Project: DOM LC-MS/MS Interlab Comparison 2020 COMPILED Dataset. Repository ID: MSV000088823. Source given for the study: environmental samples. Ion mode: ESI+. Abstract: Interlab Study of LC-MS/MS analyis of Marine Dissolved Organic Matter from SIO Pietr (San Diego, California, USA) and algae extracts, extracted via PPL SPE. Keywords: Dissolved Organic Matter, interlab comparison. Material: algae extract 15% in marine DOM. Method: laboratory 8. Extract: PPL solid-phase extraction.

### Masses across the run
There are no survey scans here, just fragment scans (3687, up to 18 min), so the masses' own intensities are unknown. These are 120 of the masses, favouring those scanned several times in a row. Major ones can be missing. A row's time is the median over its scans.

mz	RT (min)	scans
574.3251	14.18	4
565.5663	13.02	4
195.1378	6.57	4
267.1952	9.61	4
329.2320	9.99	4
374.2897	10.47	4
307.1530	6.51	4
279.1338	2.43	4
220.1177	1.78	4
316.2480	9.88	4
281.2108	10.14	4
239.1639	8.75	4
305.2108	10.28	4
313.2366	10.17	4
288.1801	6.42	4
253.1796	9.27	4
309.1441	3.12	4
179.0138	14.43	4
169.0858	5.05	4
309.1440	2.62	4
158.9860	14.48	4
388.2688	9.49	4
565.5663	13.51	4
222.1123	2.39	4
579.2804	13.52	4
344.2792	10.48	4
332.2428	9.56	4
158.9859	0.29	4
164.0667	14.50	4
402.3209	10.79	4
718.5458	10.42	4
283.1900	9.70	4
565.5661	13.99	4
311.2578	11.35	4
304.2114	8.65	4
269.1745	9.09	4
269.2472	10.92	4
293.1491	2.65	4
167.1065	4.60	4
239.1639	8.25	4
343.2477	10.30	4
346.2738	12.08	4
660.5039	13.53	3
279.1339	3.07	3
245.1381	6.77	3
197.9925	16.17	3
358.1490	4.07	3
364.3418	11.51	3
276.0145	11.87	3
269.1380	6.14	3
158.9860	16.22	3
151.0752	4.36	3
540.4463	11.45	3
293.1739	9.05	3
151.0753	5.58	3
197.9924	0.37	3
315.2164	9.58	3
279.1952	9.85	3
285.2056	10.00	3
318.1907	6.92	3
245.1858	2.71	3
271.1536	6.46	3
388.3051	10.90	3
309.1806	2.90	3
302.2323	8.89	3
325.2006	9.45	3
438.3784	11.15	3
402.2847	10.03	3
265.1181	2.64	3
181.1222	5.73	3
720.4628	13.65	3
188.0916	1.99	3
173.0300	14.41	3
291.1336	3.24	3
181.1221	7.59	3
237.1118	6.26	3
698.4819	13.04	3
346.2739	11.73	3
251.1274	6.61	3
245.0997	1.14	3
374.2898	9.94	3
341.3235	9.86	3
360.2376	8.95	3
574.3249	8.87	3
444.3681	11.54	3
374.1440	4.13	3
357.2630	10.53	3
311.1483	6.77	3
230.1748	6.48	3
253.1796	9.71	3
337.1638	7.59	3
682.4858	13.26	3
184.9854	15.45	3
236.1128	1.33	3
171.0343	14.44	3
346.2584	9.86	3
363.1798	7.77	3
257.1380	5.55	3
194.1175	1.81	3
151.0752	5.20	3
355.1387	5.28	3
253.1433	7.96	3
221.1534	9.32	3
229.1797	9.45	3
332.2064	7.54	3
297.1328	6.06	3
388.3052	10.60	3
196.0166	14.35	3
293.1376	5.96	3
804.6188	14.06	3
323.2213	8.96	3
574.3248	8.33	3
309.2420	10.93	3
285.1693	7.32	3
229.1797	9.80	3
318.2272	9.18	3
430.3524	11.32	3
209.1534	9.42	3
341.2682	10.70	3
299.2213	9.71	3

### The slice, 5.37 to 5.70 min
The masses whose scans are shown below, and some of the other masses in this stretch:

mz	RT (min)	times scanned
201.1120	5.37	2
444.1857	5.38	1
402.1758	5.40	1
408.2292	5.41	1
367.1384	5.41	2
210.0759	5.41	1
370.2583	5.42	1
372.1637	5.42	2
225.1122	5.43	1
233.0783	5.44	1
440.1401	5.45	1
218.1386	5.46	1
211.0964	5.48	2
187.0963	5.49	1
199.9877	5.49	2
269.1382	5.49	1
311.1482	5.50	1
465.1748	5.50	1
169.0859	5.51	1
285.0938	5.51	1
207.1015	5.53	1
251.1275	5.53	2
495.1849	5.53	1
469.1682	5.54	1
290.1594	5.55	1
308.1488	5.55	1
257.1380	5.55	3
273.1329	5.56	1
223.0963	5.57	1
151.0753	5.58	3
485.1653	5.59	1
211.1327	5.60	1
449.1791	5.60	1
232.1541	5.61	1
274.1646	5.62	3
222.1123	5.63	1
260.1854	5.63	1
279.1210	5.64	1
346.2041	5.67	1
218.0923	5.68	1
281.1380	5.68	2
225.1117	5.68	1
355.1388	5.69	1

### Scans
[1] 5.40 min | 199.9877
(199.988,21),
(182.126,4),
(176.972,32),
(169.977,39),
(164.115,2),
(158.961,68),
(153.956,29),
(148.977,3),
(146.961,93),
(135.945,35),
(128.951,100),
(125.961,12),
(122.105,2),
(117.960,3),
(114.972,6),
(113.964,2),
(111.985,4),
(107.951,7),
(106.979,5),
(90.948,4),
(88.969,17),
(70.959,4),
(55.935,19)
Likely inorganic or metal-containing ion. Estimated probability 0.80.

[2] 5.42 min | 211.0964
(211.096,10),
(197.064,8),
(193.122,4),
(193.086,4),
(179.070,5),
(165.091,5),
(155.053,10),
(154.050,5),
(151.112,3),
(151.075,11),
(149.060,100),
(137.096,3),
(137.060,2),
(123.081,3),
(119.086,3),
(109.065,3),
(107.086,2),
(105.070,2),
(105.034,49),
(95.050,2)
Tentatively 2-(2-Hydroxyethoxy)ethyl benzoate, O=C(OCCOCCO)c1ccccc1 or a related isomer (C11H14O4, [M+H]+). Estimated probability 0.51. Class: Benzene and substituted derivatives.
Ranked candidates for C11H14O4 [M+H]+: 2-(2-Hydroxyethoxy)ethyl benzoate, O=C(OCCOCCO)c1ccccc1 33% | other 67%
Assigned peaks: 211.096 = C11H15O4+ (precursor) | 193.086 = C11H13O3+ | 179.070 = C10H11O3+ | 165.091 = C10H13O2+ | 151.075 = C9H11O2+ | 149.060 = C9H9O2+ | 105.034 = C7H5O+

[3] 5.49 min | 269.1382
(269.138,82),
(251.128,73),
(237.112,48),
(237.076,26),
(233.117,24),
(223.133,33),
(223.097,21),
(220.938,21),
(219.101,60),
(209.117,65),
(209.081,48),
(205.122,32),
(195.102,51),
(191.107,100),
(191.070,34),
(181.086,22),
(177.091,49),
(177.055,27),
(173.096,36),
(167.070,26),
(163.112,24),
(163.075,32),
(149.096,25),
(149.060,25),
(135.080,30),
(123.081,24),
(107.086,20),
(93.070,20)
The ion is C14H21O5+. Estimated probability 1.00.
Assigned peaks: 269.138 = C14H21O5+ (precursor) | 251.128 = C14H19O4+ | 237.112 = C13H17O4+ | 233.117 = C14H17O3+ | 223.133 = C13H19O3+ | 223.097 = C12H15O4+ | 219.101 = C13H15O3+ | 209.117 = C12H17O3+ | 209.081 = C11H13O4+ | 205.122 = C13H17O2+ | 195.102 = C11H15O3+ | 191.107 = C12H15O2+ | 191.070 = C11H11O3+ | 181.086 = C10H13O3+ | 177.091 = C11H13O2+ | 173.096 = C12H13O+ | 167.070 = C9H11O3+ | 163.112 = C11H15O+ | 163.075 = C10H11O2+ | 149.096 = C10H13O+ | 149.060 = C9H9O2+ | 135.080 = C9H11O+ | 123.081 = C8H11O+ | 107.086 = C8H11+ | 93.070 = C7H9+

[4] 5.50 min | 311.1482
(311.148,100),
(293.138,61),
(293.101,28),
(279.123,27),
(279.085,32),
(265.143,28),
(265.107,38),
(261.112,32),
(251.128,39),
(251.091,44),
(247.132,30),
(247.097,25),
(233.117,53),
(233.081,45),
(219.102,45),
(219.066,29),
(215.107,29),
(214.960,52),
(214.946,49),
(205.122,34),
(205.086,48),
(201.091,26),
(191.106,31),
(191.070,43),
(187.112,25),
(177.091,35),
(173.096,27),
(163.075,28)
Tentative composition C16H23O6+. Estimated probability 0.84.
Assigned peaks: 311.148 = C16H23O6+ (precursor) | 293.138 = C16H21O5+ | 279.123 = C15H19O5+ | 265.143 = C15H21O4+ | 265.107 = C14H17O5+ | 261.112 = C15H17O4+ | 251.128 = C14H19O4+ | 251.091 = C13H15O5+ | 247.132 = C15H19O3+ | 247.097 = C14H15O4+ | 233.117 = C14H17O3+ | 233.081 = C13H13O4+ | 219.102 = C13H15O3+ | 215.107 = C14H15O2+ | 205.122 = C13H17O2+ | 205.086 = C12H13O3+ | 201.091 = C13H13O2+ | 191.106 = C12H15O2+ | 191.070 = C11H11O3+ | 187.112 = C13H15O+ | 177.091 = C11H13O2+ | 173.096 = C12H13O+ | 163.075 = C10H11O2+

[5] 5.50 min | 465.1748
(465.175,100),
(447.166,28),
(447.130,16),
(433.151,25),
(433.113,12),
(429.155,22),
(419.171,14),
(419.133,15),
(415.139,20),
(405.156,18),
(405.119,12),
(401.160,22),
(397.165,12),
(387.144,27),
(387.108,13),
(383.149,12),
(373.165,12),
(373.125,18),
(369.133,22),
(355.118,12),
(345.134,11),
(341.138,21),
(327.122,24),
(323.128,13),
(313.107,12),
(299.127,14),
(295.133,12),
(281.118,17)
Ion C23H29O10+, likely [M+H]+ of C23H28O10; structure open. Estimated probability 0.84.
Assigned peaks: 465.175 = C23H29O10+ (precursor) | 447.166 = C23H27O9+ | 433.151 = C22H25O9+ | 429.155 = C23H25O8+ | 419.171 = C22H27O8+ | 419.133 = C21H23O9+ | 415.139 = C22H23O8+ | 405.156 = C21H25O8+ | 405.119 = C20H21O9+ | 401.160 = C22H25O7+ | 387.144 = C21H23O7+ | 387.108 = C20H19O8+ | 383.149 = C22H23O6+ | 373.165 = C21H25O6+ | 355.118 = C20H19O6+ | 345.134 = C19H21O6+ | 341.138 = C20H21O5+ | 323.128 = C20H19O4+ | 299.127 = C18H19O4+ | 295.133 = C19H19O3+ | 281.118 = C18H17O3+

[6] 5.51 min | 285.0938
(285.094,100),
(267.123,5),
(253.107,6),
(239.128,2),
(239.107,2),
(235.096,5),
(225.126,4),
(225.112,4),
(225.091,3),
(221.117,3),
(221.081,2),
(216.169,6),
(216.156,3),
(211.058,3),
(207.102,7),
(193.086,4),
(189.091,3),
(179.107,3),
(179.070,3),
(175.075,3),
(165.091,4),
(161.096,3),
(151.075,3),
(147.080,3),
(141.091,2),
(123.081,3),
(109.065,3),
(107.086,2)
The ion is C11H18NaO7+. Another ion of the same compound would help confirm this.

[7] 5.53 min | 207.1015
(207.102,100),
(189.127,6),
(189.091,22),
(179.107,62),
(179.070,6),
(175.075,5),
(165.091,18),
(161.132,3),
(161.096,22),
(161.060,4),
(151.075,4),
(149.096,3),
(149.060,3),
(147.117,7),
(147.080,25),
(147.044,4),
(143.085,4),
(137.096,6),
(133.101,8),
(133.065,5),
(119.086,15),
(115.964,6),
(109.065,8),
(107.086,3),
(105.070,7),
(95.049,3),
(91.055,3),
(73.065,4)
The ion is C12H15O3+. Estimated probability 1.00.
Assigned peaks: 207.102 = C12H15O3+ (precursor) | 189.091 = C12H13O2+ | 179.107 = C11H15O2+ | 179.070 = C10H11O3+ | 175.075 = C11H11O2+ | 165.091 = C10H13O2+ | 161.096 = C11H13O+ | 161.060 = C10H9O2+ | 151.075 = C9H11O2+ | 149.096 = C10H13O+ | 149.060 = C9H9O2+ | 147.080 = C10H11O+ | 147.044 = C9H7O2+ | 143.085 = C11H11+ | 137.096 = C9H13O+ | 133.101 = C10H13+ | 133.065 = C9H9O+ | 119.086 = C9H11+ | 109.065 = C7H9O+ | 107.086 = C8H11+ | 105.070 = C8H9+ | 95.049 = C6H7O+ | 91.055 = C7H7+ | 73.065 = C4H9O+

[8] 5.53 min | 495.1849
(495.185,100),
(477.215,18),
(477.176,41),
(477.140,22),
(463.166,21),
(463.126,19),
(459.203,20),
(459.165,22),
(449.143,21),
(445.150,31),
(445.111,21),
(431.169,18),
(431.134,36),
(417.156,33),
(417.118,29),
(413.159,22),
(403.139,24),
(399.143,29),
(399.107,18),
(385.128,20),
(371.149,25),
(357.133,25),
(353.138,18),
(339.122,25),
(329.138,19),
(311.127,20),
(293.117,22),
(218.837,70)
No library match. No confident formula. Mass differences fit H2O to 477.176, 2 H2O to 459.165, CH2O2 + H2O to 431.169.

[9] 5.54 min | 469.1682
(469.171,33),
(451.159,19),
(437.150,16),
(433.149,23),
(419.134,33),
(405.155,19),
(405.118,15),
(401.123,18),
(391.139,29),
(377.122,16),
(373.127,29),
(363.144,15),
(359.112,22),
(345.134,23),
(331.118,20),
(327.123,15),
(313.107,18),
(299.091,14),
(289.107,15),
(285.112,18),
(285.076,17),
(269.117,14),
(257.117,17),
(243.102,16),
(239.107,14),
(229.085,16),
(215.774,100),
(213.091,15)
Tentative composition C22H29O11+. A better scan would help confirm this. Estimated probability 0.56.
Assigned peaks: 469.171 = C22H29O11+ (precursor) | 433.149 = C22H25O9+ | 419.134 = C21H23O9+ | 405.155 = C21H25O8+ | 405.118 = C20H21O9+ | 401.123 = C21H21O8+ | 391.139 = C20H23O8+ | 363.144 = C19H23O7+ | 359.112 = C19H19O7+ | 345.134 = C19H21O6+ | 331.118 = C18H19O6+ | 327.123 = C19H19O5+ | 289.107 = C16H17O5+ | 285.112 = C17H17O4+ | 269.117 = C17H17O3+ | 257.117 = C16H17O3+ | 243.102 = C15H15O3+ | 239.107 = C16H15O2+ | 229.085 = C14H13O3+ | 213.091 = C14H13O2+

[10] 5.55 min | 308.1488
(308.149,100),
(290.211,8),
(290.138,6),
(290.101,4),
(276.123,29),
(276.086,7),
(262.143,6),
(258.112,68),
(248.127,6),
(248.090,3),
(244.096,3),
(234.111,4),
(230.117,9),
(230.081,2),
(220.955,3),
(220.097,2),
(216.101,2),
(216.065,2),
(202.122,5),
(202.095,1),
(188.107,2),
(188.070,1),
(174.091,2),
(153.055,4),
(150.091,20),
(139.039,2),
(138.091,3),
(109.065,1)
Ion C16H22NO5+, likely [M+H]+ of C16H21NO5; structure open. Estimated probability 0.89.
Assigned peaks: 308.149 = C16H22NO5+ (precursor) | 276.123 = C15H18NO4+ | 258.112 = C15H16NO3+ | 230.117 = C14H16NO2+ | 202.122 = C13H16NO+ | 153.055 = C8H9O3+ | 150.091 = C9H12NO+ | 138.091 = C8H12NO+

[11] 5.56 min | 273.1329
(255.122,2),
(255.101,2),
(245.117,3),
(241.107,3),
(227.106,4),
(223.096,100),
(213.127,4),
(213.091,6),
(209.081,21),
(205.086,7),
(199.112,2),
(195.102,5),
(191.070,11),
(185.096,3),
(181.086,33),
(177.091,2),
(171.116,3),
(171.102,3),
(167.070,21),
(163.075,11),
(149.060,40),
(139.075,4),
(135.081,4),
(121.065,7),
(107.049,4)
Ion C13H21O6+, likely [M+H]+ of C13H20O6; structure open. Estimated probability 0.98.
Assigned peaks: 223.096 = C12H15O4+ | 209.081 = C11H13O4+ | 205.086 = C12H13O3+ | 195.102 = C11H15O3+ | 191.070 = C11H11O3+ | 181.086 = C10H13O3+ | 167.070 = C9H11O3+ | 163.075 = C10H11O2+ | 149.060 = C9H9O2+ | 121.065 = C8H9O+ | 107.049 = C7H7O+

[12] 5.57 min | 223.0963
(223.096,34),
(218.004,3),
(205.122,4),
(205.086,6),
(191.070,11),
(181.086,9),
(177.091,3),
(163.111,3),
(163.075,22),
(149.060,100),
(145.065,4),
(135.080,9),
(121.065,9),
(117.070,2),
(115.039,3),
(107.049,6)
The ion is C12H15O4+. Estimated probability 1.00.
Assigned peaks: 223.096 = C12H15O4+ (precursor) | 205.086 = C12H13O3+ | 191.070 = C11H11O3+ | 181.086 = C10H13O3+ | 163.075 = C10H11O2+ | 149.060 = C9H9O2+ | 145.065 = C10H9O+ | 135.080 = C9H11O+ | 121.065 = C8H9O+ | 107.049 = C7H7O+

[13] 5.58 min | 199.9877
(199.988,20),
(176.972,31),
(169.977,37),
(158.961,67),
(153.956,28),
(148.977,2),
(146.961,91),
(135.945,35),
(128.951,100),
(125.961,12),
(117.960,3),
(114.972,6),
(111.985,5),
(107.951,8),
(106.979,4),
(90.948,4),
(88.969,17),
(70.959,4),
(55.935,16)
Likely inorganic or metal-containing ion. Estimated probability 0.80.

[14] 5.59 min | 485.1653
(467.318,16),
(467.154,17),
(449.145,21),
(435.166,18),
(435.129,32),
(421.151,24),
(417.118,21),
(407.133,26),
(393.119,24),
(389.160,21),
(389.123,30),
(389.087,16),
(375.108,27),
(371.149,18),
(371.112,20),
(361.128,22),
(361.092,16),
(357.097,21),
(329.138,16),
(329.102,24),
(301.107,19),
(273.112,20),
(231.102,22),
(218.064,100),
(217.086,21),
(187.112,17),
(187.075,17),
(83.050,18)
Tentative composition C22H29O12+. Estimated probability 0.78.
Assigned peaks: 467.154 = C22H27O11+ | 449.145 = C22H25O10+ | 435.129 = C21H23O10+ | 421.151 = C21H25O9+ | 417.118 = C21H21O9+ | 407.133 = C20H23O9+ | 393.119 = C19H21O9+ | 389.160 = C21H25O7+ | 389.123 = C20H21O8+ | 389.087 = C19H17O9+ | 375.108 = C19H19O8+ | 371.149 = C21H23O6+ | 371.112 = C20H19O7+ | 361.128 = C19H21O7+ | 357.097 = C19H17O7+ | 329.138 = C19H21O5+ | 301.107 = C17H17O5+ | 273.112 = C16H17O4+ | 231.102 = C14H15O3+ | 217.086 = C13H13O3+ | 187.112 = C13H15O+ | 187.075 = C12H11O2+ | 83.050 = C5H7O+

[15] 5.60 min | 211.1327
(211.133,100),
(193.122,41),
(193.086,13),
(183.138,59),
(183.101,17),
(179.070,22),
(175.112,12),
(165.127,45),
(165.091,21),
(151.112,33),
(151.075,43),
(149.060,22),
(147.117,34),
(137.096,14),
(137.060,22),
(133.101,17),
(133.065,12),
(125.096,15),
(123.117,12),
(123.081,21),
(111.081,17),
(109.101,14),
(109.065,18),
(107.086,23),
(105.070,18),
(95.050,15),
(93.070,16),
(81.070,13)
The ion is C12H19O3+. Estimated probability 1.00.
Assigned peaks: 211.133 = C12H19O3+ (precursor) | 193.122 = C12H17O2+ | 183.138 = C11H19O2+ | 183.101 = C10H15O3+ | 175.112 = C12H15O+ | 165.127 = C11H17O+ | 165.091 = C10H13O2+ | 151.112 = C10H15O+ | 151.075 = C9H11O2+ | 149.060 = C9H9O2+ | 147.117 = C11H15+ | 137.096 = C9H13O+ | 137.060 = C8H9O2+ | 133.101 = C10H13+ | 133.065 = C9H9O+ | 125.096 = C8H13O+ | 123.117 = C9H15+ | 123.081 = C8H11O+ | 111.081 = C7H11O+ | 109.101 = C8H13+ | 109.065 = C7H9O+ | 107.086 = C8H11+ | 105.070 = C8H9+ | 95.050 = C6H7O+ | 93.070 = C7H9+ | 81.070 = C6H9+

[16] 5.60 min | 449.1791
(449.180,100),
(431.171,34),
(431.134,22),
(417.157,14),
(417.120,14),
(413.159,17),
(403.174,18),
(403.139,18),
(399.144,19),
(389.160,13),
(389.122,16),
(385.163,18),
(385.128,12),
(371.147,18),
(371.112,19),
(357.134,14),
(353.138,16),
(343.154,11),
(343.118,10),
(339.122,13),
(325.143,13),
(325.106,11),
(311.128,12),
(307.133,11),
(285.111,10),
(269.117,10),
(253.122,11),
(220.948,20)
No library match. No confident formula. Mass differences fit 2 H2O to 413.159, CH2O2 to 403.174, C2H6O to 403.139, CH2O2 + H2O to 385.163.

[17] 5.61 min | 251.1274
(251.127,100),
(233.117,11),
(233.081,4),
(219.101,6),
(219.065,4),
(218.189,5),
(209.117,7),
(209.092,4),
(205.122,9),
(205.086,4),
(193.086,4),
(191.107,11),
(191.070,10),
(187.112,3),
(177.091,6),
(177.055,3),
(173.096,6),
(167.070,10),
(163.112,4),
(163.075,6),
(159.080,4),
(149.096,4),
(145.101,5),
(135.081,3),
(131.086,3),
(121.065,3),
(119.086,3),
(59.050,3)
Ion C14H19O4+, likely [M+H]+ of C14H18O4; structure open. Estimated probability 0.84.
Assigned peaks: 251.127 = C14H19O4+ (precursor) | 233.117 = C14H17O3+ | 219.101 = C13H15O3+ | 209.117 = C12H17O3+ | 205.122 = C13H17O2+ | 205.086 = C12H13O3+ | 193.086 = C11H13O3+ | 191.107 = C12H15O2+ | 191.070 = C11H11O3+ | 187.112 = C13H15O+ | 177.091 = C11H13O2+ | 177.055 = C10H9O3+ | 173.096 = C12H13O+ | 167.070 = C9H11O3+ | 163.112 = C11H15O+ | 163.075 = C10H11O2+ | 159.080 = C11H11O+ | 149.096 = C10H13O+ | 145.101 = C11H13+ | 135.081 = C9H11O+ | 131.086 = C10H11+ | 121.065 = C8H9O+ | 119.086 = C9H11+ | 59.050 = C3H7O+

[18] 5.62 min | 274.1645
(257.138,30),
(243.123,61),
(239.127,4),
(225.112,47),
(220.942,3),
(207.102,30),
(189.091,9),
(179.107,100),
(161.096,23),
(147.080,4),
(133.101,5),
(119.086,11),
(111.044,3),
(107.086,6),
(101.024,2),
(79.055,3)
The ion is C13H24NO5+. Estimated probability 1.00.
Assigned peaks: 257.138 = C13H21O5+ | 243.123 = C12H19O5+ | 239.127 = C13H19O4+ | 225.112 = C12H17O4+ | 207.102 = C12H15O3+ | 189.091 = C12H13O2+ | 179.107 = C11H15O2+ | 161.096 = C11H13O+ | 133.101 = C10H13+ | 119.086 = C9H11+ | 107.086 = C8H11+

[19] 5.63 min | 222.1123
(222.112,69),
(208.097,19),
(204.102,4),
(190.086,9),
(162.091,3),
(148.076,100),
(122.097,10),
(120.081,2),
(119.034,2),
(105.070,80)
Ion C12H16NO3+, likely [M+H]+ of C12H15NO3; structure open. Estimated probability 1.00. Class: Fatty Acyls.
Ranked candidates for C12H15NO3 [M+H]+: methyl 3-oxo-3-(2-phenylethylamino)propanoate, COC(=O)CC(=O)NCCc1ccccc1 18% | O=C(O)CCC(=O)NCCc1ccccc1 4% | other 78%
Assigned peaks: 222.112 = C12H16NO3+ (precursor) | 208.097 = C11H14NO3+ | 190.086 = C11H12NO2+ | 148.076 = C9H10NO+ | 122.097 = C8H12N+ | 105.070 = C8H9+

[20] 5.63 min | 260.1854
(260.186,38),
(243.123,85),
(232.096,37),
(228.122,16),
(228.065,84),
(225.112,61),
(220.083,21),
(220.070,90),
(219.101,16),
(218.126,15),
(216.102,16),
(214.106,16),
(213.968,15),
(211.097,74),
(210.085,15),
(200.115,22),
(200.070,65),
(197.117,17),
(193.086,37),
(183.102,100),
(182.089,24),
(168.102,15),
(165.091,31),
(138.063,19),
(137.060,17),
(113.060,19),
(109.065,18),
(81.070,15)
Tentative composition C13H26NO4+.

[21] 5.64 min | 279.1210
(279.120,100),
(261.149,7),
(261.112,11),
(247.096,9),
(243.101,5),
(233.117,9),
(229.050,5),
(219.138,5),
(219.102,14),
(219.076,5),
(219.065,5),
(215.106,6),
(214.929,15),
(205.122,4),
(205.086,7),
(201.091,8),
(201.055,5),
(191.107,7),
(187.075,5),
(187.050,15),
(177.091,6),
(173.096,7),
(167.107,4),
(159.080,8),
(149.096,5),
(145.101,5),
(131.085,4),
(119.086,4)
Tentative composition C13H20NaO5+. Another ion of the same compound would help confirm this. Estimated probability 0.76.
Assigned peaks: 279.120 = C13H20NaO5+ (precursor) | 219.102 = C13H15O3+ | 205.122 = C13H17O2+ | 205.086 = C12H13O3+ | 201.091 = C13H13O2+ | 191.107 = C12H15O2+ | 187.075 = C12H11O2+ | 177.091 = C11H13O2+ | 173.096 = C12H13O+ | 167.107 = C10H15O2+ | 159.080 = C11H11O+ | 149.096 = C10H13O+ | 145.101 = C11H13+ | 131.085 = C10H11+ | 119.086 = C9H11+

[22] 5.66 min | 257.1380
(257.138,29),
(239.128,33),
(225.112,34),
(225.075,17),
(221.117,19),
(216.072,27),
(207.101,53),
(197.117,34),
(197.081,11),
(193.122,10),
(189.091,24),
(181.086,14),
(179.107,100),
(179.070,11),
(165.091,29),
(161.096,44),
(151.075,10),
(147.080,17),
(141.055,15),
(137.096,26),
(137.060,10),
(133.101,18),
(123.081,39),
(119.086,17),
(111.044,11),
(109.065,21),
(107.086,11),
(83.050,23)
The ion is C13H21O5+. Estimated probability 1.00.
Assigned peaks: 257.138 = C13H21O5+ (precursor) | 239.128 = C13H19O4+ | 225.112 = C12H17O4+ | 221.117 = C13H17O3+ | 207.101 = C12H15O3+ | 197.117 = C11H17O3+ | 197.081 = C10H13O4+ | 193.122 = C12H17O2+ | 189.091 = C12H13O2+ | 181.086 = C10H13O3+ | 179.107 = C11H15O2+ | 179.070 = C10H11O3+ | 165.091 = C10H13O2+ | 161.096 = C11H13O+ | 151.075 = C9H11O2+ | 147.080 = C10H11O+ | 141.055 = C7H9O3+ | 137.096 = C9H13O+ | 137.060 = C8H9O2+ | 133.101 = C10H13+ | 123.081 = C8H11O+ | 119.086 = C9H11+ | 111.044 = C6H7O2+ | 109.065 = C7H9O+ | 107.086 = C8H11+ | 83.050 = C5H7O+

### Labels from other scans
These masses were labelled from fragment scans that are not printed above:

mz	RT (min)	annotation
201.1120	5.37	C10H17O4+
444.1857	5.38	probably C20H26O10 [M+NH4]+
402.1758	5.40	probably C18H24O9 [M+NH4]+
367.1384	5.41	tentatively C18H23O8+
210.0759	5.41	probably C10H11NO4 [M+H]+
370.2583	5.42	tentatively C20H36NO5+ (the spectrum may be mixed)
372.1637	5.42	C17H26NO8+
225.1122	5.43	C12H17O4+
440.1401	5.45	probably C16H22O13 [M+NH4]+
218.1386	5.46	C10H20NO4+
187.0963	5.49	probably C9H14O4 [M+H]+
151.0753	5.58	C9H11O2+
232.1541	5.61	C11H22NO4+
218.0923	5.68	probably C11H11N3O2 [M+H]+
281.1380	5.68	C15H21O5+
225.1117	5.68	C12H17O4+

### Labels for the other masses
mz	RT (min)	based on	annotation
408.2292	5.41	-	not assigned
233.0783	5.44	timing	probably [M+Na]+ of the molecule that gives 211.0964 (tentatively 2-(2-Hydroxyethoxy)ethyl benzoate or an isomer), usually a lab contaminant
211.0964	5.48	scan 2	tentatively 2-(2-Hydroxyethoxy)ethyl benzoate or an isomer, C11H14O4 [M+H]+, usually a lab contaminant
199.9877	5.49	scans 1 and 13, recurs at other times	probably an inorganic or metal-containing ion (perhaps background, or a peak's tail)
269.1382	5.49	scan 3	C14H21O5+
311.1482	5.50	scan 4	tentatively C16H23O6+
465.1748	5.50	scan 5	probably C23H28O10 [M+H]+
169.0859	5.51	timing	probably [M+H-H2O]+ of the molecule that gives 187.0963 (C9H14O4)
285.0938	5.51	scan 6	probably C11H18NaO7+
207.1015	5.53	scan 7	C12H15O3+
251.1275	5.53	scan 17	probably C14H18O4 [M+H]+
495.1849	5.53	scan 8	not assigned
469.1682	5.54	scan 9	tentatively C22H29O11+
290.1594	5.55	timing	probably [M+NH4]+ of the molecule that gives 273.1329 (C13H20O6)
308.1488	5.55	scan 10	probably C16H21NO5 [M+H]+
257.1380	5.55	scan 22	C13H21O5+
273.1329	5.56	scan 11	probably C13H20O6 [M+H]+
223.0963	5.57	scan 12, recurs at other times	C12H15O4+ (perhaps background, or a peak's tail)
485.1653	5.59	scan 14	tentatively C22H29O12+
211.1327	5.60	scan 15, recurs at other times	C12H19O3+ (perhaps background, or a peak's tail)
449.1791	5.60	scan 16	not assigned
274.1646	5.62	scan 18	C13H24NO5+
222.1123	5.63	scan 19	probably C12H15NO3 [M+H]+
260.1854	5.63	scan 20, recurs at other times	tentatively C13H26NO4+ (perhaps background, or a peak's tail)
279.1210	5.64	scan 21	tentatively C13H20NaO5+
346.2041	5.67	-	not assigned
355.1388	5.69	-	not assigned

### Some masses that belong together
- At 5.48 min, 2 masses probably come from one molecule, tentatively 2-(2-Hydroxyethoxy)ethyl benzoate or an isomer (C11H14O4), usually a lab contaminant: 211.0964 [M+H]+ and 233.0783 [M+Na]+.
- At 5.49 min, 2 masses probably come from one molecule, C9H14O4: 187.0963 [M+H]+ and 169.0859 [M+H-H2O]+.
- At 5.56 min, 2 masses probably come from one molecule, C13H20O6: 273.1329 [M+H]+ and 290.1594 [M+NH4]+.